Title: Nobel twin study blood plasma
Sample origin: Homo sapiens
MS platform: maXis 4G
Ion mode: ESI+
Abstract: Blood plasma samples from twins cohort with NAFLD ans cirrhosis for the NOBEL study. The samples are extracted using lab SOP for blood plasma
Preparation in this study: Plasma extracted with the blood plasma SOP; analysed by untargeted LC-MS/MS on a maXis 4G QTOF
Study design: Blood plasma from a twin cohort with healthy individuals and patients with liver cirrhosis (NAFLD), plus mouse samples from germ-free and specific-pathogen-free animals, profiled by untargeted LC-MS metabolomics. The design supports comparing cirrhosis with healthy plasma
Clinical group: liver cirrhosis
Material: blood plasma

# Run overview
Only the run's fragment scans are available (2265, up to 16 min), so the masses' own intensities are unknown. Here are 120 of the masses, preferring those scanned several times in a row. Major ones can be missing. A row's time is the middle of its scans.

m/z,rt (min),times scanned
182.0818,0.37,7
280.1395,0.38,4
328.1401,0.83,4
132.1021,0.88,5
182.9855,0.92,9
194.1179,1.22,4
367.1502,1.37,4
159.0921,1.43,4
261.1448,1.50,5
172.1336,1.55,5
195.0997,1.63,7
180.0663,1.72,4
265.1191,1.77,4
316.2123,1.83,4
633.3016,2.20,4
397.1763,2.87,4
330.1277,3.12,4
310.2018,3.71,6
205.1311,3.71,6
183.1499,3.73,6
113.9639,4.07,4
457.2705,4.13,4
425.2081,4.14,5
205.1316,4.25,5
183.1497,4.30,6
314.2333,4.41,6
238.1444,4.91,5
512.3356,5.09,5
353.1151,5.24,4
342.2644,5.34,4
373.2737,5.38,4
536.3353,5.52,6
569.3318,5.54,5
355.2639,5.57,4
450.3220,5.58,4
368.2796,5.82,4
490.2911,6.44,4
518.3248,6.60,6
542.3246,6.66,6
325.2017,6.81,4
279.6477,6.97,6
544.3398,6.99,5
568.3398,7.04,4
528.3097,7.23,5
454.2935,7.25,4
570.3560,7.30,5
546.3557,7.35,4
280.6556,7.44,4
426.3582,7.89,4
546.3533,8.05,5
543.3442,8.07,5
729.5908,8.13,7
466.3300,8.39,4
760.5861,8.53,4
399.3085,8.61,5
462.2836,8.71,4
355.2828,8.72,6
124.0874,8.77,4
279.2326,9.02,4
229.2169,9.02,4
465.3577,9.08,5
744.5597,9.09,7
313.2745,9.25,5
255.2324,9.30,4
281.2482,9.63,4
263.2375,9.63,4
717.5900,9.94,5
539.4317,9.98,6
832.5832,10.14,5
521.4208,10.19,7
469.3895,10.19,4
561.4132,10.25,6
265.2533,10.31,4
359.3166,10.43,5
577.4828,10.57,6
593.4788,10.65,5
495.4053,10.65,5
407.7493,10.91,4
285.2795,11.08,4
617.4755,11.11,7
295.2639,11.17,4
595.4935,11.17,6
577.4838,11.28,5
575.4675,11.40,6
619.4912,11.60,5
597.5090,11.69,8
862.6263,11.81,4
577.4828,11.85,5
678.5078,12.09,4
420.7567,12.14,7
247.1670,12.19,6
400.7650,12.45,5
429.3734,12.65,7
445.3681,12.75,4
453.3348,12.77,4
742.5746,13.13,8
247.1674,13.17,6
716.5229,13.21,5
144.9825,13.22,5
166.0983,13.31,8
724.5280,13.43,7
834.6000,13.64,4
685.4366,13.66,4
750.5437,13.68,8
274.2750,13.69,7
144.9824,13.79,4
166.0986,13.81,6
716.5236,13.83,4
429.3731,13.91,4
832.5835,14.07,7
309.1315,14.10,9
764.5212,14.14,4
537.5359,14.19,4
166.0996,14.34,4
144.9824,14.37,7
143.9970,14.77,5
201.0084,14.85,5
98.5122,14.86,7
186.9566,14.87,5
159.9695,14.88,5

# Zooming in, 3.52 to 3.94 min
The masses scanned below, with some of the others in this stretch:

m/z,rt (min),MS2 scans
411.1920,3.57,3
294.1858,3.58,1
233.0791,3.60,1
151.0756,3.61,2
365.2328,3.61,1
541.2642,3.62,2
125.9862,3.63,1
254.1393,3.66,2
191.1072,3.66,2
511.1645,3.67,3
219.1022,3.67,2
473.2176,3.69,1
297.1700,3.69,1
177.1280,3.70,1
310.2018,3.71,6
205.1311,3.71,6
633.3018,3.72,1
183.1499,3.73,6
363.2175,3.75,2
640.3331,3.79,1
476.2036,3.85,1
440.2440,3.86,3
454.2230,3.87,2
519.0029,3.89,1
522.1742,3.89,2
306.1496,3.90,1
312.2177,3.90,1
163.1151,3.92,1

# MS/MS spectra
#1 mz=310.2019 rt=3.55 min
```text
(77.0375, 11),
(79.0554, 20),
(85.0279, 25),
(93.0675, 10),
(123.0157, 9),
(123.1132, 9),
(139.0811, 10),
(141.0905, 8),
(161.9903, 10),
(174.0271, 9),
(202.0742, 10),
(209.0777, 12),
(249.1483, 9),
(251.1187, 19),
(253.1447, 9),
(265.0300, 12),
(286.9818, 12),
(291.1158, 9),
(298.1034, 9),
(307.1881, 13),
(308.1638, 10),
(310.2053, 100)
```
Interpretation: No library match. No confident formula. Fragments with one fitting formula: 85.0279 C4H5O2+.

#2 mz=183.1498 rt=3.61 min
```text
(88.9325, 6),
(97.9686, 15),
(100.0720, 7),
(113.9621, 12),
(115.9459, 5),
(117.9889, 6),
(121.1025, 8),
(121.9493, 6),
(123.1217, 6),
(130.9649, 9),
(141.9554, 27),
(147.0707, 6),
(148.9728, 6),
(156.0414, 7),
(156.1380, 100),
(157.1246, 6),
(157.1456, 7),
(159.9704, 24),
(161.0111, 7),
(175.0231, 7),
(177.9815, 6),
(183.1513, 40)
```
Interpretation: Ion formula probably C10H19N2O+. (p = 0.76).
Annotated peaks: 156.1380: C9H18NO+ loss of HCN; 183.1513: precursor

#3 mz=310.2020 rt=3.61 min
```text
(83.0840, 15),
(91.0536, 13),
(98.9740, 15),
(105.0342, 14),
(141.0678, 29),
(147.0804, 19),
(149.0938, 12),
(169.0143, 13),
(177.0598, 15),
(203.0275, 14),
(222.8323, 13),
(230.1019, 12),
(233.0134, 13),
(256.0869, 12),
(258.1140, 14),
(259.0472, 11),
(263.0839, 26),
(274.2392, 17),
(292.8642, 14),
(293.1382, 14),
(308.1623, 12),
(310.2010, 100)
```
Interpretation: The ion is C17H28NO4+. A better scan would help confirm this. Some main peaks are unassigned, so the spectrum may be mixed.

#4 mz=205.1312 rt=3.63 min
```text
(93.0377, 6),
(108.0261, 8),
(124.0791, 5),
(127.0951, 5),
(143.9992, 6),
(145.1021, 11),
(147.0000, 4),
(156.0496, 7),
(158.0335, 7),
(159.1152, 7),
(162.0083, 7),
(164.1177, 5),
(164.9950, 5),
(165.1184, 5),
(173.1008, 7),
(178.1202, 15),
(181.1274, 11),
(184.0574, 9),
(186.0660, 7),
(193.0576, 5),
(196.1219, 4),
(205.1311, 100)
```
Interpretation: Ion formula probably C10H18N2NaO+. A better scan would help confirm this.

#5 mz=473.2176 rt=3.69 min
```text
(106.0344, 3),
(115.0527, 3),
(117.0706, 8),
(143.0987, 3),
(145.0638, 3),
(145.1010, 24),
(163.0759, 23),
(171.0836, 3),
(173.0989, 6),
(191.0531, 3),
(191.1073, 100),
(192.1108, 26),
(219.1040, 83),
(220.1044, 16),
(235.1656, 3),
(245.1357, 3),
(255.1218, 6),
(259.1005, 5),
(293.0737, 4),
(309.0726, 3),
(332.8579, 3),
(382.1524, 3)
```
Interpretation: Ion formula probably C26H33O8+. This ion alone may not settle the call. (p = 0.85).
Annotated peaks: 117.0706: C9H9+; 145.1010: C11H13+; 163.0759: C10H11O2+; 191.1073: C12H15O2+

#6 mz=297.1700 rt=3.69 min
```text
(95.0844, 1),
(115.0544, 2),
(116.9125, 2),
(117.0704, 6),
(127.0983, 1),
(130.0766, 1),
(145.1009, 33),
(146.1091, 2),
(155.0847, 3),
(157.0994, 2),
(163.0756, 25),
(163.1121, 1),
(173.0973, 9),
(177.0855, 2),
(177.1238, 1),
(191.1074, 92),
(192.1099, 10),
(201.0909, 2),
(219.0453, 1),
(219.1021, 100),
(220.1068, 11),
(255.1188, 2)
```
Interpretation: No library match. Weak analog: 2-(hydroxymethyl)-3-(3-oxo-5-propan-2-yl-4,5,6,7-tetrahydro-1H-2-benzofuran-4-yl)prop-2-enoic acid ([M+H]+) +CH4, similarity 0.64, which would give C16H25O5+. Tentative formulas, best first: C16H25O5+ 0.69. If right, neutral C16H24O5, [M+H]+. Assuming C16H25O5+: peaks explained: 219.1021 C13H15O3+, 191.1074 C12H15O2+, 163.0756 C10H11O2+, 145.1009 C11H13+, 117.0704 C9H9+.

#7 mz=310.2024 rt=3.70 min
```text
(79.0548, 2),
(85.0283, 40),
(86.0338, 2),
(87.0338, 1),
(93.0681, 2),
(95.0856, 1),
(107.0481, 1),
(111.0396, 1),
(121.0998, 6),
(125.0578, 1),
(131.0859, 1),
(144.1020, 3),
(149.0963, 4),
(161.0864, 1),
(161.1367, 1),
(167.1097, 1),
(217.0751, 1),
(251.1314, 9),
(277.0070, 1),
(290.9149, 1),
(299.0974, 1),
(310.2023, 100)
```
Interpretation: The ion is C17H28NO4+. A better scan would help confirm this. (p = 0.97).
Annotated peaks: 79.0548: C6H7+; 85.0283: C4H5O2+; 144.1020: C7H14NO2+; 149.0963: C10H13O+; 310.2023: precursor

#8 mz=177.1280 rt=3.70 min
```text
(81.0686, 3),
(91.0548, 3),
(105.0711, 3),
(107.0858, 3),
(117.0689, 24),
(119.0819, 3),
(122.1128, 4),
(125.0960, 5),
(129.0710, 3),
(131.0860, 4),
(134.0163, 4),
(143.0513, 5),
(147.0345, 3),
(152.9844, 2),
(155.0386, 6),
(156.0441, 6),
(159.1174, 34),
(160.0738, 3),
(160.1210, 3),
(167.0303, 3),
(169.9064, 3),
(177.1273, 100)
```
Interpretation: Ion formula probably C12H17O+. A better scan would help confirm this.

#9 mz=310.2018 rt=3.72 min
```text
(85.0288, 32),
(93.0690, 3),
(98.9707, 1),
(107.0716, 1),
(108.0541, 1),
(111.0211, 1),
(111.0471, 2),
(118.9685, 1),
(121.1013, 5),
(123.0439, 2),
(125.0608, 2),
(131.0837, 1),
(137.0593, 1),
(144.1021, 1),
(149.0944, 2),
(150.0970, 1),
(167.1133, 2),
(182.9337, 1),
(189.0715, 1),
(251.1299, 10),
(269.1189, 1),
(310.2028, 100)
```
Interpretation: acylcarnitine; CAR 10:3; C17H27NO4; [M+H]+.
Annotated peaks: 85.0288: C4H5O2+; 121.1013: C9H13+; 123.0439: C7H7O2+; 125.0608: C7H9O2+; 310.2028: precursor

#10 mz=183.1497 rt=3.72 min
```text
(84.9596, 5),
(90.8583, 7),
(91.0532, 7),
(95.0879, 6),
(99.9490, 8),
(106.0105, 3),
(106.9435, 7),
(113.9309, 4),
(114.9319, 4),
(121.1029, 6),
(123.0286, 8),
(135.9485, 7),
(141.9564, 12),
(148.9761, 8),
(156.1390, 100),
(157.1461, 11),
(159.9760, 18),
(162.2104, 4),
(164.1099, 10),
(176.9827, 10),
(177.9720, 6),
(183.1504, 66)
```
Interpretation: Ion C10H19N2O+, likely [M+H]+ of C10H18N2O; structure open. A better scan would help confirm this. (p = 0.92).
Annotated peaks: 156.1390: C9H18NO+ loss of HCN; 183.1504: precursor

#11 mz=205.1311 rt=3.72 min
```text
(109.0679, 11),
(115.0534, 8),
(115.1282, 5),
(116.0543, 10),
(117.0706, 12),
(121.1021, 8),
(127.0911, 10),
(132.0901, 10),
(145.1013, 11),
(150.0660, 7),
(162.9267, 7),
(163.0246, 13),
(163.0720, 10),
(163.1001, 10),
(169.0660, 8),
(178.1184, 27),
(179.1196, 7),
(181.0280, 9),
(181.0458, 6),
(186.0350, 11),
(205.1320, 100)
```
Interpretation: Appears at about the same time as scan 10, and the two masses fit one molecule, C10H18N2O, as [M+H]+ there and [M+Na]+ here. So this ion is probably C10H18N2NaO+.

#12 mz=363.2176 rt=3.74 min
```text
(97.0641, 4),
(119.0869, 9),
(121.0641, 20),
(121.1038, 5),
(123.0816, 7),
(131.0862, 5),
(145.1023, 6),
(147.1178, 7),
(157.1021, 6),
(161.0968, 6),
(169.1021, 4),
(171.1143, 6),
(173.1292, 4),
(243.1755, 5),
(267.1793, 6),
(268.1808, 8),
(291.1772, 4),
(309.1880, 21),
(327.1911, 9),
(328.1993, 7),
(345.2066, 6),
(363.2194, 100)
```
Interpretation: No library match. No confident formula. Mass differences fit H2O to 345.2066. Fragments with one fitting formula: 169.1021 C13H13+, 157.1021 C12H13+, 147.1178 C11H15+, 131.0862 C10H11+.

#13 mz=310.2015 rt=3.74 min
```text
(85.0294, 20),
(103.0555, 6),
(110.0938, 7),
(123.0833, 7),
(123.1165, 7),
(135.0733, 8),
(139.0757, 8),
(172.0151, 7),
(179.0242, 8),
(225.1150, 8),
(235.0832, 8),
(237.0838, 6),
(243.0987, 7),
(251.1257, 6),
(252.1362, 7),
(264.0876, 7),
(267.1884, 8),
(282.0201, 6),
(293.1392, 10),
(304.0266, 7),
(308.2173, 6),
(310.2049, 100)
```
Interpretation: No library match. No confident formula. Fragments with one fitting formula: 123.1165 C9H15+.

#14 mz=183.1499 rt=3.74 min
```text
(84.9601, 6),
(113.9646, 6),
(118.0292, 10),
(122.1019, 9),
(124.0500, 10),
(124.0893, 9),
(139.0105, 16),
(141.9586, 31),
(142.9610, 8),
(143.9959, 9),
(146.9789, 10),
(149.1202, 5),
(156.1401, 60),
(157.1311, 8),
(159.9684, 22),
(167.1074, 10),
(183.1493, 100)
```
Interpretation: The ion is C10H19N2O+. A better scan would help confirm this. Some main peaks are unassigned, so the spectrum may be mixed.

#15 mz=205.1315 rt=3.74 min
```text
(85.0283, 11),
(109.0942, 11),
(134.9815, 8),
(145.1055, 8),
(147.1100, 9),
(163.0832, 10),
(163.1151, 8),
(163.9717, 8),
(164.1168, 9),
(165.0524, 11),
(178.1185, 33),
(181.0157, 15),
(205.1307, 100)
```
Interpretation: Comes out with scan 10, and together they fit one molecule, C10H18N2O, as [M+H]+ there and [M+Na]+ here. So this ion is probably C10H18N2NaO+.

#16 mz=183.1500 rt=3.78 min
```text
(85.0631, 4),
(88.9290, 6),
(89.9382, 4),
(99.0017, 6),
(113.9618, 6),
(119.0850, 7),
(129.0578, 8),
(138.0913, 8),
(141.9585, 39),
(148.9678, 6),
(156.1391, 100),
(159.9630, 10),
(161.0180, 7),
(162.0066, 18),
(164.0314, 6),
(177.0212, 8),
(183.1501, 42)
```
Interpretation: Ion C10H19N2O+, likely [M+H]+ of C10H18N2O; structure open. A better scan would help confirm this. (p = 0.91).
Annotated peaks: 119.0850: C9H11+; 138.0913: C8H12NO+ loss of C2H7N; 156.1391: C9H18NO+ loss of HCN; 183.1501: precursor

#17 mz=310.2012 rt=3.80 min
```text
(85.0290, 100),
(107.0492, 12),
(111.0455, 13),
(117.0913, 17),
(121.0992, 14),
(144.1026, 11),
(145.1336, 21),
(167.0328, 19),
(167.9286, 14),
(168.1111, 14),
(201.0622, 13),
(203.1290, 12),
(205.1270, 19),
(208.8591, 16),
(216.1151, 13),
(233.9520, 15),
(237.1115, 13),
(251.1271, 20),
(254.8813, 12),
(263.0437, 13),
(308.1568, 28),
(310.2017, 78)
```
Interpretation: acylcarnitine; CAR 10:3; C17H27NO4; [M+H]+. Double-bond position and branching are not determined.
Annotated peaks: 85.0290: C4H5O2+; 107.0492: C7H7O+; 117.0913: C6H13O2+; 144.1026: C7H14NO2+; 203.1290: C10H19O4+; 216.1151: C14H16O2+•; 237.1115: C13H17O4+ loss of C4H11N; 251.1271: C14H19O4+ loss of C3H9N; 310.2017: precursor

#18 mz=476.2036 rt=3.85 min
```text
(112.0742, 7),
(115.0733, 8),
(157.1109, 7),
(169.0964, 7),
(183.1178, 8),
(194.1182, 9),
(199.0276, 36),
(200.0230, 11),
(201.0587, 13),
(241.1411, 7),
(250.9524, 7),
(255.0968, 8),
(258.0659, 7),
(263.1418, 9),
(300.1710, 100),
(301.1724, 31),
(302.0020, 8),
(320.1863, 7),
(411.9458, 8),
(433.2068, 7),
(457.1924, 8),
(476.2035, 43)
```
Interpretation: [M+Na]+ of C26H31NO6, probably C[N+](C)(CCC=C1c2ccccc2CCc2ccccc21)C1OC(C(=O)[O-])C(O)C(O)C1O. This ion alone may not settle the call. (p = 0.70).
Annotated peaks: 112.0742: C4H11NNaO+; 183.1178: C14H15+; 194.1182: C11H16NO2+; 241.1411: C11H22NaO4+; 263.1418: C17H20NaO+; 300.1710: C17H25NaO3+•; 320.1863: C18H26NO4+; 476.2035: precursor

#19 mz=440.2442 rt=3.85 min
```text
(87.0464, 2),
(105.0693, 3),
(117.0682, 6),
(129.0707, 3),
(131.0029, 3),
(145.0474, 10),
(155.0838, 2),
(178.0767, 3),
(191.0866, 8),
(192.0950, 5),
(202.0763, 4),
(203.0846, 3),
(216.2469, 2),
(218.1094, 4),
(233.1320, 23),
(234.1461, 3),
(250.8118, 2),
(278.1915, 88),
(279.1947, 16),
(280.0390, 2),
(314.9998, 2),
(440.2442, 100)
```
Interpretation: The ion is C26H34NO5+. (p = 0.90).
Annotated peaks: 191.0866: C15H11+; 233.1320: C18H17+; 278.1915: C20H24N+; 440.2442: precursor

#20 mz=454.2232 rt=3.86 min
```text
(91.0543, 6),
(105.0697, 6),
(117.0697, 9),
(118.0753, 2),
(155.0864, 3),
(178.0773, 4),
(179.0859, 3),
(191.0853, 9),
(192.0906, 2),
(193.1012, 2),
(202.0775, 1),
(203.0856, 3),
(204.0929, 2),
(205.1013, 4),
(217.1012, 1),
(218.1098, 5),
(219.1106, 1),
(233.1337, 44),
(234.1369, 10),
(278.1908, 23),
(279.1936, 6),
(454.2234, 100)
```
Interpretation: Appears at about the same time as scan 18, and the two masses fit one molecule, C26H31NO6, as [M+Na]+ there and [M+H]+ here. That would make the ion C26H32NO6+.
Structure candidates for C26H31NO6 [M+H]+, most likely first: C[N+](C)(CCC=C1c2ccccc2CCc2ccccc21)C1OC(C(=O)[O-])C(O)C(O)C1O: 0.59; other: 0.41
Annotated peaks: 91.0543: C7H7+; 105.0697: C8H9+; 117.0697: C9H9+; 155.0864: C12H11+; 179.0859: C14H11+; 191.0853: C15H11+; 193.1012: C15H13+; 203.0856: C16H11+; 205.1013: C16H13+; 218.1098: C17H14+•; 233.1337: C18H17+; 278.1908: C20H24N+; 454.2234: precursor

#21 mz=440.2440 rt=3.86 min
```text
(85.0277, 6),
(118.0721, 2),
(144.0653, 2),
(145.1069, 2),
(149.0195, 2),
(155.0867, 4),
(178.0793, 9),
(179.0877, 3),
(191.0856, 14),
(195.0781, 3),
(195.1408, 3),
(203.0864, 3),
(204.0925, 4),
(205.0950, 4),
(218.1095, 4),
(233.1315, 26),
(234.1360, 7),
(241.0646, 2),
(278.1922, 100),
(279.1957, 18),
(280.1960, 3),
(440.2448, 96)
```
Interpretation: Ion formula probably C26H34NO5+. A better scan would help confirm this.

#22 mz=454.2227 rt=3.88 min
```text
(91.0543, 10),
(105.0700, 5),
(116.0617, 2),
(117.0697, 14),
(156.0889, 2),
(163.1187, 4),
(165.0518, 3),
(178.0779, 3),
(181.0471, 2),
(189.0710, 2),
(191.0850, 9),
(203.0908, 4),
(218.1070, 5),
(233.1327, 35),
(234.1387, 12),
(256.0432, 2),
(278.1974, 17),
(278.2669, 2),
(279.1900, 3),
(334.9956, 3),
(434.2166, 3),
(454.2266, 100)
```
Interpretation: Appears at about the same time as scan 18, and the two masses fit one molecule, C26H31NO6, as [M+Na]+ there and [M+H]+ here. Without that clue: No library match. No confident formula. Fragments with one fitting formula: 117.0697 C9H9+, 105.0700 C8H9+, 91.0543 C7H7+.

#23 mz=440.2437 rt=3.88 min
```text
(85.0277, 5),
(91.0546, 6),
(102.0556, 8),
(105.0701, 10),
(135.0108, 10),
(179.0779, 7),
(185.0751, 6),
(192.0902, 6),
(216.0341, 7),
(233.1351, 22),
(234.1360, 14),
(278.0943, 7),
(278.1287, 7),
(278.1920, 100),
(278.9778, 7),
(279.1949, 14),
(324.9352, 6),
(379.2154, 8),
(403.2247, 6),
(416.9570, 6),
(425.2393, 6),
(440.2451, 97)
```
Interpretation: Ion formula probably C26H34NO5+. (p = 0.78).
Annotated peaks: 85.0277: C4H5O2+; 91.0546: C7H7+; 102.0556: C4H8NO2+; 105.0701: C8H9+; 278.1920: C20H24N+; 440.2451: precursor

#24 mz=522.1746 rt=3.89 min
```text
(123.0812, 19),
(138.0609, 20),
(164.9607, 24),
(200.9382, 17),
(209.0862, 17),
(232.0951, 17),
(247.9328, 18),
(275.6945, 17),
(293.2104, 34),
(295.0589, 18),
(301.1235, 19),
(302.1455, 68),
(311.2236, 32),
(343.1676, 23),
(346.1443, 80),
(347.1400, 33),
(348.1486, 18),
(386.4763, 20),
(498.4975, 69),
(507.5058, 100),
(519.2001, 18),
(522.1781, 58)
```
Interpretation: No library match. No confident formula. Mass differences fit C6H8O6 to 346.1443. Fragments with one fitting formula: 123.0812 C8H11O+.

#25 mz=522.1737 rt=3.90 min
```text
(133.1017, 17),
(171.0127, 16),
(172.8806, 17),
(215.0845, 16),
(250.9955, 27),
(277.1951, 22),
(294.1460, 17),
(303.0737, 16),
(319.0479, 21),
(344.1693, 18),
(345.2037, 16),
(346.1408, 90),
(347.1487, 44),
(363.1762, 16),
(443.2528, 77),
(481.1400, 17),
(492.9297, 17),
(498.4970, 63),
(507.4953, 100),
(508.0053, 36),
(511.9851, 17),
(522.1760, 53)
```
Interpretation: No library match. No confident formula. Mass differences fit C6H8O6 to 346.1408. Fragments with one fitting formula: 133.1017 C10H13+.

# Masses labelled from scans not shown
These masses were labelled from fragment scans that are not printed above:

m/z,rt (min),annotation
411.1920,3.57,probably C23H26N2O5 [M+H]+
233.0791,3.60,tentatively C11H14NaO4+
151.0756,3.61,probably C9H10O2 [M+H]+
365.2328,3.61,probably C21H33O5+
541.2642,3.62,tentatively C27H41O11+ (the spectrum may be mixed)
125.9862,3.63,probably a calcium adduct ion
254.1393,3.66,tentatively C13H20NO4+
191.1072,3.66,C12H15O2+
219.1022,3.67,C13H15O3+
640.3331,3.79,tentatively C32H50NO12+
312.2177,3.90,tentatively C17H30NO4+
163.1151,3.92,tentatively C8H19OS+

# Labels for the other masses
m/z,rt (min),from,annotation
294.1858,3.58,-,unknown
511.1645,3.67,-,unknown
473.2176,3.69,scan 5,tentatively C26H33O8+
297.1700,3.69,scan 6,unknown
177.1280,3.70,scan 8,tentatively C12H17O+
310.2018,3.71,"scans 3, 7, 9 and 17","CAR 10:3, C17H27NO4 [M+H]+"
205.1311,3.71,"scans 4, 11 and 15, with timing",probably [M+Na]+ of the molecule that gives 183.1499 (C10H18N2O)
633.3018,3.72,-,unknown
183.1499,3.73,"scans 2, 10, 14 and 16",probably C10H18N2O [M+H]+
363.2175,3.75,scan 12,unknown
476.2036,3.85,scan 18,"likely C[N+](C)(CCC=C1c2ccccc2CCc2ccccc21)C1OC(C(=O)[O-])C(O)C(O)C1O, C26H31NO6 [M+Na]+"
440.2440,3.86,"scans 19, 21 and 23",C26H34NO5+
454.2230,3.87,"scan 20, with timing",probably [M+H]+ of the molecule that gives 476.2036 (C26H31NO6)
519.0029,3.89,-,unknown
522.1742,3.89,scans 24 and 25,unknown
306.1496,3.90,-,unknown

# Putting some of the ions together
- At 3.73 min, 2 masses probably come from one molecule, C10H18N2O: 183.1499 [M+H]+ and 205.1311 [M+Na]+.
- At 3.85 min, 2 masses probably come from one molecule, likely C[N+](C)(CCC=C1c2ccccc2CCc2ccccc21)C1OC(C(=O)[O-])C(O)C(O)C1O (C26H31NO6): 476.2036 [M+Na]+ and 454.2230 [M+H]+.